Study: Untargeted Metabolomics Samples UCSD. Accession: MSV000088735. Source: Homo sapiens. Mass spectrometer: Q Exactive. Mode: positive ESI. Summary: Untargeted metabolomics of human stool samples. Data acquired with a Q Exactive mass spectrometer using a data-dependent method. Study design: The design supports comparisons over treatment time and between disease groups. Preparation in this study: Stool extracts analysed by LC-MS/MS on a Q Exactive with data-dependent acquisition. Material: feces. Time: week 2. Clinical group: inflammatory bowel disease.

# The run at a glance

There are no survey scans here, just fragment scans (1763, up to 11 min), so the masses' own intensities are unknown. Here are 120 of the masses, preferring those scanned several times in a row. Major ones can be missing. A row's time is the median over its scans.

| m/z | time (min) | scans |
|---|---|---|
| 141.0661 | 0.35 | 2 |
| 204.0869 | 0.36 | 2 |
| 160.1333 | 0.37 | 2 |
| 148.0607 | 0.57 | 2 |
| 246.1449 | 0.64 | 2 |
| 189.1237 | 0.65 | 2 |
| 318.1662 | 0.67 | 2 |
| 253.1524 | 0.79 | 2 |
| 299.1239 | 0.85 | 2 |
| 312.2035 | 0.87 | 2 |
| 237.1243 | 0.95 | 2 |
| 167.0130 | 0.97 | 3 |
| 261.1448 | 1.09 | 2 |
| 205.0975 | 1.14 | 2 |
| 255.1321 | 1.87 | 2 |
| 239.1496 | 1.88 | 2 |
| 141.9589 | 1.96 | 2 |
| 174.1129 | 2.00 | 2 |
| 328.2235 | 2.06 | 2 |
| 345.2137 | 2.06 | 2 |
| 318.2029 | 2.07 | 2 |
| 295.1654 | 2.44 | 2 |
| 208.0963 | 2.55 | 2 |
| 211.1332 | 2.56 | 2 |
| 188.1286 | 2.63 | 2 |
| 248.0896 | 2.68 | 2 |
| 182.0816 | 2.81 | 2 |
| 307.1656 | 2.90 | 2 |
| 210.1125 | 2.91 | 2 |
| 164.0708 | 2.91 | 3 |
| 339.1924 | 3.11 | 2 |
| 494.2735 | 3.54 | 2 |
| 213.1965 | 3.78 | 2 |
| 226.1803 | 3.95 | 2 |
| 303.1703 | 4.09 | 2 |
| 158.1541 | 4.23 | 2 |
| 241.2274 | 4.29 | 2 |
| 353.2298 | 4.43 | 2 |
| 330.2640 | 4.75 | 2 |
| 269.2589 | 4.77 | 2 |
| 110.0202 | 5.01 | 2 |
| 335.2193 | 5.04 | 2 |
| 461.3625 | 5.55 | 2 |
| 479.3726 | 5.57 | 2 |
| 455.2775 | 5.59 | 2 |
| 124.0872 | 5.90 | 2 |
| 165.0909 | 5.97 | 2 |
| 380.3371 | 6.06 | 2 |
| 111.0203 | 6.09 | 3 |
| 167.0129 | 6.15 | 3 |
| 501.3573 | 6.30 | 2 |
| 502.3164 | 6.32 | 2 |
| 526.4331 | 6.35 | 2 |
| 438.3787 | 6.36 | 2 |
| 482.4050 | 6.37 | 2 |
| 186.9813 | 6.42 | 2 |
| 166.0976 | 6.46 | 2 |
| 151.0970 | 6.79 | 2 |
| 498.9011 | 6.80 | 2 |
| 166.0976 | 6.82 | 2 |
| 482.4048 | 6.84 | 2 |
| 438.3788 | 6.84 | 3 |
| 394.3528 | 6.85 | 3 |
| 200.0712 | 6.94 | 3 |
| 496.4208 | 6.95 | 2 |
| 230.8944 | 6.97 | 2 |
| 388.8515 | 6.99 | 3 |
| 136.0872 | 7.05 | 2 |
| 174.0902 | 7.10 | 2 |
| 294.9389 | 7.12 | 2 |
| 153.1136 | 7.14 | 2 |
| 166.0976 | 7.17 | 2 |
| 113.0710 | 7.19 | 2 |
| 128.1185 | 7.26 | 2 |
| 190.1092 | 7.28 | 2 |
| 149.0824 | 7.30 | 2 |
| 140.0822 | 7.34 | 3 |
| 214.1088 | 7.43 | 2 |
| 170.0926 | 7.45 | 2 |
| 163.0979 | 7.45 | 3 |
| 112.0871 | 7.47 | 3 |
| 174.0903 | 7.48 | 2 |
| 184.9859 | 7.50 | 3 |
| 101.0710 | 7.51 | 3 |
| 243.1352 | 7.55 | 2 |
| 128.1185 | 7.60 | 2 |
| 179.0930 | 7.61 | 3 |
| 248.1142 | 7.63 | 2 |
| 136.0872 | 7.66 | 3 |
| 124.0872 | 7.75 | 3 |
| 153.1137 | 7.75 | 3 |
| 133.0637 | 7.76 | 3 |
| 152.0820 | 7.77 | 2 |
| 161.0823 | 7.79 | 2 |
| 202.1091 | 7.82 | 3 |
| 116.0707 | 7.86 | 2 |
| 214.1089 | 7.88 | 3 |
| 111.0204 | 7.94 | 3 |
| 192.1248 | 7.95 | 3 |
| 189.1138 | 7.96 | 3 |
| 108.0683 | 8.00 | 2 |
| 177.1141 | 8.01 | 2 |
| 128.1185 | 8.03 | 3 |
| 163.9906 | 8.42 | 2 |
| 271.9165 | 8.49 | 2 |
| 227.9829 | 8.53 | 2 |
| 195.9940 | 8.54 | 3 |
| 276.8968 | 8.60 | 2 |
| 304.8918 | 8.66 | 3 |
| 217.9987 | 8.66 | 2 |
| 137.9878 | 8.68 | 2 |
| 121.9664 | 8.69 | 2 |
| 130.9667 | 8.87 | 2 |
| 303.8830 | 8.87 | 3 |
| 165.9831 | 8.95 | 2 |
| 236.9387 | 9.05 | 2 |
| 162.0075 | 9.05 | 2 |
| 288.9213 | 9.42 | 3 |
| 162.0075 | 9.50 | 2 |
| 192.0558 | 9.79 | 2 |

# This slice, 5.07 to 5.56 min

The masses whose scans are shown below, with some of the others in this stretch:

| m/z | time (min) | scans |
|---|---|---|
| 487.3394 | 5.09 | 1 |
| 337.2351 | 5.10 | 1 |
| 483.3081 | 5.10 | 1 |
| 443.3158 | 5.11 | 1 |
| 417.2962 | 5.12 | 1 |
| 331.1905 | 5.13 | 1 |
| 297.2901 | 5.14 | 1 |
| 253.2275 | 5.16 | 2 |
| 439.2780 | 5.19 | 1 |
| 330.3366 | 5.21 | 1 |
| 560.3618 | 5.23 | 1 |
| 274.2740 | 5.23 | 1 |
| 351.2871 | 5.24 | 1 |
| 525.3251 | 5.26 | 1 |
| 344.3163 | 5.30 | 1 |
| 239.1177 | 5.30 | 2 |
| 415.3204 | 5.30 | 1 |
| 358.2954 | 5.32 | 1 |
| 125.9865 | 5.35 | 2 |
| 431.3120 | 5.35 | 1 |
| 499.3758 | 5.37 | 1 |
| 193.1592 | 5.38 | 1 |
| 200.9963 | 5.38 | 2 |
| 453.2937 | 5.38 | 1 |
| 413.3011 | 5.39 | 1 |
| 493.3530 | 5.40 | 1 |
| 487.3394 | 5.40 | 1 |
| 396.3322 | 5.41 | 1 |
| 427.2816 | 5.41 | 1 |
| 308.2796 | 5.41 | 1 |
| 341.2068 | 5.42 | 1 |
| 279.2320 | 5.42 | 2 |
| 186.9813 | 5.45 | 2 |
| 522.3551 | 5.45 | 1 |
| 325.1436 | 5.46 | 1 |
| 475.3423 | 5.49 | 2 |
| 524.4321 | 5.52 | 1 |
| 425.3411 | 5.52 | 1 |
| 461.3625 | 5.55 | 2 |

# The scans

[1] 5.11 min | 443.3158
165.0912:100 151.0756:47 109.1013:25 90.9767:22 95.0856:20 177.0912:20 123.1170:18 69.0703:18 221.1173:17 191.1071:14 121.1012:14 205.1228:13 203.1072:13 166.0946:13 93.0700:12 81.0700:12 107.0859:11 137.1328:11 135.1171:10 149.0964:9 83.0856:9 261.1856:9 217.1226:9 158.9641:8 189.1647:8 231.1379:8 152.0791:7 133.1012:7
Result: Composition C28H43O4+; not identified further. Confidence 0.99. Class: Prenol lipids.
Assigned peaks: 261.1856: C17H25O2+ (loss of C11H18O2) | 231.1379: C15H19O2+ | 221.1173: C13H17O3+ | 217.1226: C14H17O2+ | 205.1228: C13H17O2+ | 203.1072: C13H15O2+ | 191.1071: C12H15O2+ | 189.1647: C14H21+ | 177.0912: C11H13O2+ | 165.0912: C10H13O2+ | 151.0756: C9H11O2+ | 149.0964: C10H13O+ | 137.1328: C10H17+ | 135.1171: C10H15+ | 133.1012: C10H13+ | 123.1170: C9H15+ | 121.1012: C9H13+ | 109.1013: C8H13+ | 107.0859: C8H11+ | 95.0856: C7H11+ | 93.0700: C7H9+ | 83.0856: C6H11+ | 81.0700: C6H9+ | 69.0703: C5H9+

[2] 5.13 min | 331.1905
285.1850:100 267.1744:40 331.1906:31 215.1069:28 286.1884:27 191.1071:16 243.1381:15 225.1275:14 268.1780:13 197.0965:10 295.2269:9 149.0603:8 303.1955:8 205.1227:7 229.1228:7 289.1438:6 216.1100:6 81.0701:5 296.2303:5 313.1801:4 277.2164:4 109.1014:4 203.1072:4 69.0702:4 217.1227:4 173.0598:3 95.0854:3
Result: Level 3: C20H26O4 | [M+H]+ | carnosol or isomer | CC(C)c1cc2c(c(O)c1O)C13CCCC(C)(C)C1CC2OC3=O. (Prenol lipids).
Assigned peaks: 331.1906: C20H27O4+ precursor | 313.1801: C20H25O3+ (loss of H2O) | 303.1955: C19H27O3+ (loss of CO) | 289.1438: C17H21O4+ (loss of C3H6) | 285.1850: C19H25O2+ (loss of CH2O2) | 267.1744: C19H23O+ (loss of CH2O2 + H2O) | 243.1381: C16H19O2+ (loss of C4H8O2) | 229.1228: C15H17O2+ (loss of C5H10O2) | 225.1275: C16H17O+ (loss of C4H10O3) | 217.1227: C14H17O2+ (loss of C6H10O2) | 215.1069: C14H15O2+ (loss of C6H12O2) | 205.1227: C13H17O2+ (loss of C7H10O2) | 203.1072: C13H15O2+ (loss of C7H12O2) | 197.0965: C14H13O+ (loss of C6H14O3) | 191.1071: C12H15O2+ (loss of C8H12O2) | 173.0598: C11H9O2+ (loss of C9H18O2)

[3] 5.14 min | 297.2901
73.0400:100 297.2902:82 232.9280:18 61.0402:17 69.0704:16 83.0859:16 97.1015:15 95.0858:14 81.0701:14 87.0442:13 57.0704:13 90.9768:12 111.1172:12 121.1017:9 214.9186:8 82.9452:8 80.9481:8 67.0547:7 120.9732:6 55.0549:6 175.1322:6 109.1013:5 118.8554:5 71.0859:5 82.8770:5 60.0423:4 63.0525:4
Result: Ion C18H37N2O+, likely [M+H]+ of C18H36N2O; structure open. Confidence 0.91.
Assigned peaks: 297.2902: C18H37N2O+ precursor | 121.1017: C9H13+ | 111.1172: C8H15+ (loss of C10H22N2O) | 109.1013: C8H13+ (loss of C10H24N2O) | 97.1015: C7H13+ | 95.0858: C7H11+ | 83.0859: C6H11+ | 81.0701: C6H9+ | 73.0400: C2H5N2O+ | 71.0859: C5H11+ | 69.0704: C5H9+ | 67.0547: C5H7+ | 57.0704: C4H9+ | 55.0549: C4H7+
Structure candidates for C18H36N2O [M+H]+, most likely first: [(Z)-heptadec-8-enyl]urea, CCCCCCCCC=CCCCCCCCNC(N)=O 0.27 | something else 0.73

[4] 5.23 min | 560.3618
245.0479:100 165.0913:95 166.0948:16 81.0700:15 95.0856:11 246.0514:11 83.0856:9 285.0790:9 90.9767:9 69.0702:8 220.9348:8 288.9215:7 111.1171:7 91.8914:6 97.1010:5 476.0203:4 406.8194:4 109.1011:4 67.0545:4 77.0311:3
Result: Ion C29H54NO7S+, likely [M+NH4]+ of C29H50O7S; structure open. Confidence 0.98. Class: Prenol lipids.
Assigned peaks: 285.0790: C13H17O5S+ | 245.0479: C10H13O5S+ | 165.0913: C10H13O2+ | 111.1171: C8H15+ | 97.1010: C7H13+ | 95.0856: C7H11+ | 83.0856: C6H11+ | 81.0700: C6H9+ | 69.0702: C5H9+
Structure candidates for C29H50O7S [M+NH4]+, most likely first: Cc1c(C)c2c(c(C)c1OS(=O)(=O)O)CCC(C)(CCCC(C)CCCC(C)(O)CCCC(C)(C)O)O2 (in silico) 0.15 | something else 0.85

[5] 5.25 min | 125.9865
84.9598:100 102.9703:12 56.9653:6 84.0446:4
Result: Probably not a sample metabolite as such: calcium adduct ion, CaC3H4NO2+. Confidence 0.65.

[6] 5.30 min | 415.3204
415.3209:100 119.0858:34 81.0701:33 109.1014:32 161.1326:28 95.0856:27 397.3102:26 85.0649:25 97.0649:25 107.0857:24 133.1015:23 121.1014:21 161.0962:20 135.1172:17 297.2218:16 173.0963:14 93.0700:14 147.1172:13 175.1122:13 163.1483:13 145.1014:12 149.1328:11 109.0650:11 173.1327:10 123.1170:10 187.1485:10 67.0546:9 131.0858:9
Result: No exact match. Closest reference: cholestan-6-oxo-3,5-diol (LMST01010126), CC(C)CCCC(C)C1CCC2C3CC(=O)C4(O)CC(O)CCC4(C)C3CCC12C ([M+H-H2O]+ 401.3414), shifted by +13.9793 (+O -H2). That gives C27H43O3+. The formula is firmer than the structure.
Assigned peaks: 415.3209: C27H43O3+ precursor | 397.3102: C27H41O2+ (loss of H2O) | 187.1485: C14H19+ | 175.1122: C12H15O+ | 173.1327: C13H17+ | 173.0963: C12H13O+ | 163.1483: C12H19+ | 161.1326: C12H17+ | 161.0962: C11H13O+ | 149.1328: C11H17+ | 147.1172: C11H15+ | 145.1014: C11H13+ | 135.1172: C10H15+ | 133.1015: C10H13+ | 131.0858: C10H11+ | 123.1170: C9H15+ | 121.1014: C9H13+ | 119.0858: C9H11+ | 109.1014: C8H13+ | 109.0650: C7H9O+ | 107.0857: C8H11+ | 97.0649: C6H9O+ | 95.0856: C7H11+ | 93.0700: C7H9+ | 85.0649: C5H9O+ | 81.0701: C6H9+ | 67.0546: C5H7+

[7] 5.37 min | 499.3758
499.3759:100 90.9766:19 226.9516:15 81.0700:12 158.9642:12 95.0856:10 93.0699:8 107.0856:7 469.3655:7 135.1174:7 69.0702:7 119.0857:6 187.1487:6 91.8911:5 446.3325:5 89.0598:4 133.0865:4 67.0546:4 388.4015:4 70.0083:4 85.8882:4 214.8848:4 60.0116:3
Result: Ion formula probably C30H52NaO4+. A better scan would help confirm this. Confidence 0.75.
Assigned peaks: 499.3759: C30H52NaO4+ precursor | 469.3655: C29H50NaO3+ (loss of CH2O) | 187.1487: C14H19+ | 135.1174: C10H15+ | 119.0857: C9H11+ | 107.0856: C8H11+ | 95.0856: C7H11+ | 93.0699: C7H9+ | 81.0700: C6H9+ | 69.0702: C5H9+ | 67.0546: C5H7+

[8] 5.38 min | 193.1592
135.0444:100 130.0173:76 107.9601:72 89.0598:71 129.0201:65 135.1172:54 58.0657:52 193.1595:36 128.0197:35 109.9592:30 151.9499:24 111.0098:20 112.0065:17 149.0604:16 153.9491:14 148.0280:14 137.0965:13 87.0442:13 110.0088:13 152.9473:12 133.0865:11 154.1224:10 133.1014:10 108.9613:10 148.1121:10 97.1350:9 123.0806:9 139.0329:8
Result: Ion formula probably C13H21O+. The call may need more than this one scan. Some main peaks are unassigned, so the spectrum may be mixed.

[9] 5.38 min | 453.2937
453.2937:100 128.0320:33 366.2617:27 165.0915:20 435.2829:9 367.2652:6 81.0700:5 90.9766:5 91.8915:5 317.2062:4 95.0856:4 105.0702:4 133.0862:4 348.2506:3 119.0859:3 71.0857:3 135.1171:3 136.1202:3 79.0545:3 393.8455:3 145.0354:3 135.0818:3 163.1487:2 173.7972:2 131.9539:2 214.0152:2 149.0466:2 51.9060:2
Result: Ion formula probably C22H42N2NaO6+. Confidence 0.78.
Assigned peaks: 453.2937: C22H42N2NaO6+ precursor | 435.2829: C22H40N2NaO5+ (loss of H2O) | 366.2617: C19H37NNaO4+ (loss of C3H5NO2) | 348.2506: C19H35NNaO3+ (loss of C3H7NO3) | 317.2062: C13H30N2NaO5+ (loss of C9H12O) | 165.0915: C10H13O2+ | 163.1487: C12H19+ | 135.1171: C10H15+ | 128.0320: C3H7NNaO3+ | 119.0859: C9H11+ | 105.0702: C8H9+ | 95.0856: C7H11+ | 81.0700: C6H9+ | 79.0545: C6H7+ | 71.0857: C5H11+

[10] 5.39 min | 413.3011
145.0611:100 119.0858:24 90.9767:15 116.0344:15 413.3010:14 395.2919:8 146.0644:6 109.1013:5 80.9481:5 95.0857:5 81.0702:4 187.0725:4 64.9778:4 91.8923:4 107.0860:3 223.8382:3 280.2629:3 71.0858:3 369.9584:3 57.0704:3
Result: Composition C22H41N2O5+; not identified further. This ion alone may not settle the call. Confidence 0.98.
Assigned peaks: 413.3010: C22H41N2O5+ precursor | 395.2919: C22H39N2O4+ (loss of H2O) | 145.0611: C5H9N2O3+ | 119.0858: C9H11+ | 116.0344: C4H6NO3+ | 109.1013: C8H13+ | 95.0857: C7H11+ | 81.0702: C6H9+

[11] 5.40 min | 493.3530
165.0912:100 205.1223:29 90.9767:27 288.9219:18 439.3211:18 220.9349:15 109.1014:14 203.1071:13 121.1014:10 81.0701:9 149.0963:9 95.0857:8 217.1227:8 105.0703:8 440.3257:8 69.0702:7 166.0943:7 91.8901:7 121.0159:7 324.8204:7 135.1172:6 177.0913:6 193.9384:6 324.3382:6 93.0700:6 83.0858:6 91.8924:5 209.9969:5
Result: Ion C29H49O6+, likely [M+H]+ of C29H48O6; structure open. Confidence 0.93. Class: Prenol lipids.
Assigned peaks: 439.3211: C29H43O3+ (loss of 3 H2O) | 217.1227: C14H17O2+ | 205.1223: C13H17O2+ | 203.1071: C13H15O2+ | 177.0913: C11H13O2+ | 165.0912: C10H13O2+ | 149.0963: C10H13O+ | 135.1172: C10H15+ | 121.1014: C9H13+ | 109.1014: C8H13+ | 105.0703: C8H9+ | 95.0857: C7H11+ | 93.0700: C7H9+ | 83.0858: C6H11+ | 81.0701: C6H9+ | 69.0702: C5H9+

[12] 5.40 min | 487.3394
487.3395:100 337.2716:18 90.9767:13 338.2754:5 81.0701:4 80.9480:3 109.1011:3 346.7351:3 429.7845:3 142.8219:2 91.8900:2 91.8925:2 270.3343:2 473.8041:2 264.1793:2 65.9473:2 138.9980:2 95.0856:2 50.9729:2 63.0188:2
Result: Ion formula probably C28H48NaO5+. This ion alone may not settle the call.

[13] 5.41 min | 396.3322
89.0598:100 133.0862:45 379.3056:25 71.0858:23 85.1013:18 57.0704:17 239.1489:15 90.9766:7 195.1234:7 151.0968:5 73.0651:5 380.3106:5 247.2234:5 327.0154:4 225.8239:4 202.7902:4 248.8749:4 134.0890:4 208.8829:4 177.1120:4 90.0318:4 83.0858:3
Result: Tentatively 2-[2-[2-[2-(2-decoxyethoxy)ethoxy]ethoxy]ethoxy]ethanol, CCCCCCCCCCOCCOCCOCCOCCOCCO or a related isomer (C20H42O6, [M+NH4]+). Confidence 0.51. Class: Organooxygen compounds.
Assigned peaks: 379.3056: C20H43O6+ (loss of NH3) | 239.1489: C10H23O6+ (loss of C10H23N) | 195.1234: C8H19O5+ | 151.0968: C6H15O4+ | 133.0862: C6H13O3+ | 89.0598: C4H9O2+ | 85.1013: C6H13+ | 73.0651: C4H9O+ | 71.0858: C5H11+ | 57.0704: C4H9+

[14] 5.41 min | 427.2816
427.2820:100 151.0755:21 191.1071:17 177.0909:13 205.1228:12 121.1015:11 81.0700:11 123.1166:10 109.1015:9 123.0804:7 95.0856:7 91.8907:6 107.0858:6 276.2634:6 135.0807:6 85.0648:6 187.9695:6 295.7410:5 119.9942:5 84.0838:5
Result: Likely methyl (3alpha)-3-hydroxy-12-oxocholan-24-oate, COC(=O)CCC(C)C1CCC2C3CCC4CC(O)CCC4(C)C3CC(=O)C12C or a close isomer (C25H40O4, [M+Na]+). Confidence 0.79. Class: Steroids and steroid derivatives. This ion alone may not settle the call.
Assigned peaks: 427.2820: C25H40NaO4+ precursor | 205.1228: C13H17O2+ | 191.1071: C12H15O2+ | 177.0909: C11H13O2+ | 151.0755: C9H11O2+ | 135.0807: C9H11O+ | 123.1166: C9H15+ | 123.0804: C8H11O+ | 121.1015: C9H13+ | 109.1015: C8H13+ | 107.0858: C8H11+ | 95.0856: C7H11+ | 85.0648: C5H9O+ | 81.0700: C6H9+

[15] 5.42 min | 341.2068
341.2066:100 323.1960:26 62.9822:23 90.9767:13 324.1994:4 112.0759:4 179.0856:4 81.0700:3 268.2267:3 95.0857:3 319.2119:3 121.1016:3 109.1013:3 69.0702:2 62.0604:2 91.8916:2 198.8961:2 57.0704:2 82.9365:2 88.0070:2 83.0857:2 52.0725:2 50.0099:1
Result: Ion formula probably C17H29N2O5+. The call may need more than this one scan.

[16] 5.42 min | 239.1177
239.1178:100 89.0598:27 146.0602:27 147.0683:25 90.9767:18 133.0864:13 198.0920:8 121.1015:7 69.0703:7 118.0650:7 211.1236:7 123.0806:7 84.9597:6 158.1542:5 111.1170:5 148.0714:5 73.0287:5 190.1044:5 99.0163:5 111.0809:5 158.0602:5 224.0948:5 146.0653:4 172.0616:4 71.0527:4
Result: Ion formula probably C15H15N2O+. The call may need more than this one scan.

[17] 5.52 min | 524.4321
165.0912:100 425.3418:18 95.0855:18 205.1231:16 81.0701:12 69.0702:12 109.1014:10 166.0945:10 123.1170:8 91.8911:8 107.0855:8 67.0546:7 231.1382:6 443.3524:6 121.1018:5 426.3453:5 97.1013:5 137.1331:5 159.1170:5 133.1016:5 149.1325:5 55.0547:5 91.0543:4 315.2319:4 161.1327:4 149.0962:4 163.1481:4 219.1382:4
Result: Ion C31H58NO5+, likely [M+NH4]+ of C31H54O5; structure open. Confidence 0.79.
Assigned peaks: 443.3524: C29H47O3+ | 425.3418: C29H45O2+ | 231.1382: C15H19O2+ | 205.1231: C13H17O2+ | 165.0912: C10H13O2+ | 161.1327: C12H17+ | 159.1170: C12H15+ | 149.1325: C11H17+ | 149.0962: C10H13O+ | 137.1331: C10H17+ | 133.1016: C10H13+ | 123.1170: C9H15+ | 121.1018: C9H13+ | 109.1014: C8H13+ | 107.0855: C8H11+ | 97.1013: C7H13+ | 95.0855: C7H11+ | 91.0543: C7H7+ | 81.0701: C6H9+ | 69.0702: C5H9+ | 67.0546: C5H7+ | 55.0547: C4H7+

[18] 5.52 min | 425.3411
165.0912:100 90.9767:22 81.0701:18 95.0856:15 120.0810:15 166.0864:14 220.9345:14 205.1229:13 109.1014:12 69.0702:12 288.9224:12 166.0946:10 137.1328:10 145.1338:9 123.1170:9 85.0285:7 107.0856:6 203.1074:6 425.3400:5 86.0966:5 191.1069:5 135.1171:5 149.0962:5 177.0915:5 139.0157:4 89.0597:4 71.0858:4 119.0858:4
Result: Small ions: 145.1338 C7H17N2O+, 137.1328 C10H17+, 123.1170 C9H15+, 120.0810 C8H10N+, 109.1014 C8H13+, 107.0856 C8H11+, 95.0856 C7H11+, 86.0966 C5H12N+, 85.0285 C4H5O2+, 81.0701 C6H9+, 69.0702 C5H9+. Tentative formulas, best first: C29H45O2+, score 0.26. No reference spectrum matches.

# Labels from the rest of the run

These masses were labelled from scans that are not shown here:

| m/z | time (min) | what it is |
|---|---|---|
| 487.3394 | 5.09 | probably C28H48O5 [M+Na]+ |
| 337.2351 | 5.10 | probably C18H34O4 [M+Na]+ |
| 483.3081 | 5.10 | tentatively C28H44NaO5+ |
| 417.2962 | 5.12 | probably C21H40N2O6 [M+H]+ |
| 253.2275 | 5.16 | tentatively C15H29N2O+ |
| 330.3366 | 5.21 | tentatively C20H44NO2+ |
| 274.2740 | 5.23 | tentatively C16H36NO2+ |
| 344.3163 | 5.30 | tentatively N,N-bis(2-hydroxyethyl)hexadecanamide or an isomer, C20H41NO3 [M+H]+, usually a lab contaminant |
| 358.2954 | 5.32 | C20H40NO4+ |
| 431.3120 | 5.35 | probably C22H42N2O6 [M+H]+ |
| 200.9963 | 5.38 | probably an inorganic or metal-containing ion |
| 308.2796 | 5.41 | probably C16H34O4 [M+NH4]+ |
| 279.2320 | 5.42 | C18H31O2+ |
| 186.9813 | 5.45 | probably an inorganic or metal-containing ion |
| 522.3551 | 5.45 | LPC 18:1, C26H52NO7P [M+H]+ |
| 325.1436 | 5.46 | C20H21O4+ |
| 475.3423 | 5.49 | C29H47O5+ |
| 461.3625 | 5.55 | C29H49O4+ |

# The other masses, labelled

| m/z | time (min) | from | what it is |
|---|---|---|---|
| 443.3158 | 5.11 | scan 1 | C28H43O4+ |
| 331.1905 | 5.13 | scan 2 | tentatively carnosol or an isomer, C20H26O4 [M+H]+ |
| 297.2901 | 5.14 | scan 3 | probably C18H36N2O [M+H]+ |
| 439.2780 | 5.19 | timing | probably [M+Na]+ of the molecule that gives 417.2962 (C21H40N2O6) |
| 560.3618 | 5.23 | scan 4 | probably C29H50O7S [M+NH4]+ |
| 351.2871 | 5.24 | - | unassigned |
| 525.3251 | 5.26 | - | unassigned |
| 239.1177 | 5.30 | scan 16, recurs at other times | tentatively C15H15N2O+ (perhaps background, or a peak's tail) |
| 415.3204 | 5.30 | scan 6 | C27H43O3+ |
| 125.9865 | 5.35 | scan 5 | probably a calcium adduct ion |
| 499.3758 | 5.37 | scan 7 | tentatively C30H52NaO4+ |
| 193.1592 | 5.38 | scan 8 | tentatively C13H21O+ (the spectrum may be mixed) |
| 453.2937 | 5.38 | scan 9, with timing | probably [M+Na]+ of the molecule that gives 431.3120 (C22H42N2O6) |
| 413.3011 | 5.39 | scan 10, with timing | probably [M+H-H2O]+ of the molecule that gives 431.3120 (C22H42N2O6) |
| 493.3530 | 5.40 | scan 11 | probably C29H48O6 [M+H]+ |
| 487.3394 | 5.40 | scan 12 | tentatively C28H48NaO5+ |
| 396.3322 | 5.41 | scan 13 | tentatively 2-[2-[2-[2-(2-decoxyethoxy)ethoxy]ethoxy]ethoxy]ethanol or an isomer, C20H42O6 [M+NH4]+, usually a lab contaminant |
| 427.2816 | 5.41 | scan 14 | likely methyl (3alpha)-3-hydroxy-12-oxocholan-24-oate or an isomer, C25H40O4 [M+Na]+ |
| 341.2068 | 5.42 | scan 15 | tentatively C17H29N2O5+ |
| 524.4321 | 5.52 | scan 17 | probably C31H54O5 [M+NH4]+ |
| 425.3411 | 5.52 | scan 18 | unassigned |

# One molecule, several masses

- At 5.12 min, 2 masses probably come from one molecule, C21H40N2O6: 417.2962 [M+H]+ and 439.2780 [M+Na]+.
- At 5.35 min, 3 masses probably come from one molecule, C22H42N2O6: 431.3120 [M+H]+, 453.2937 [M+Na]+ and 413.3011 [M+H-H2O]+.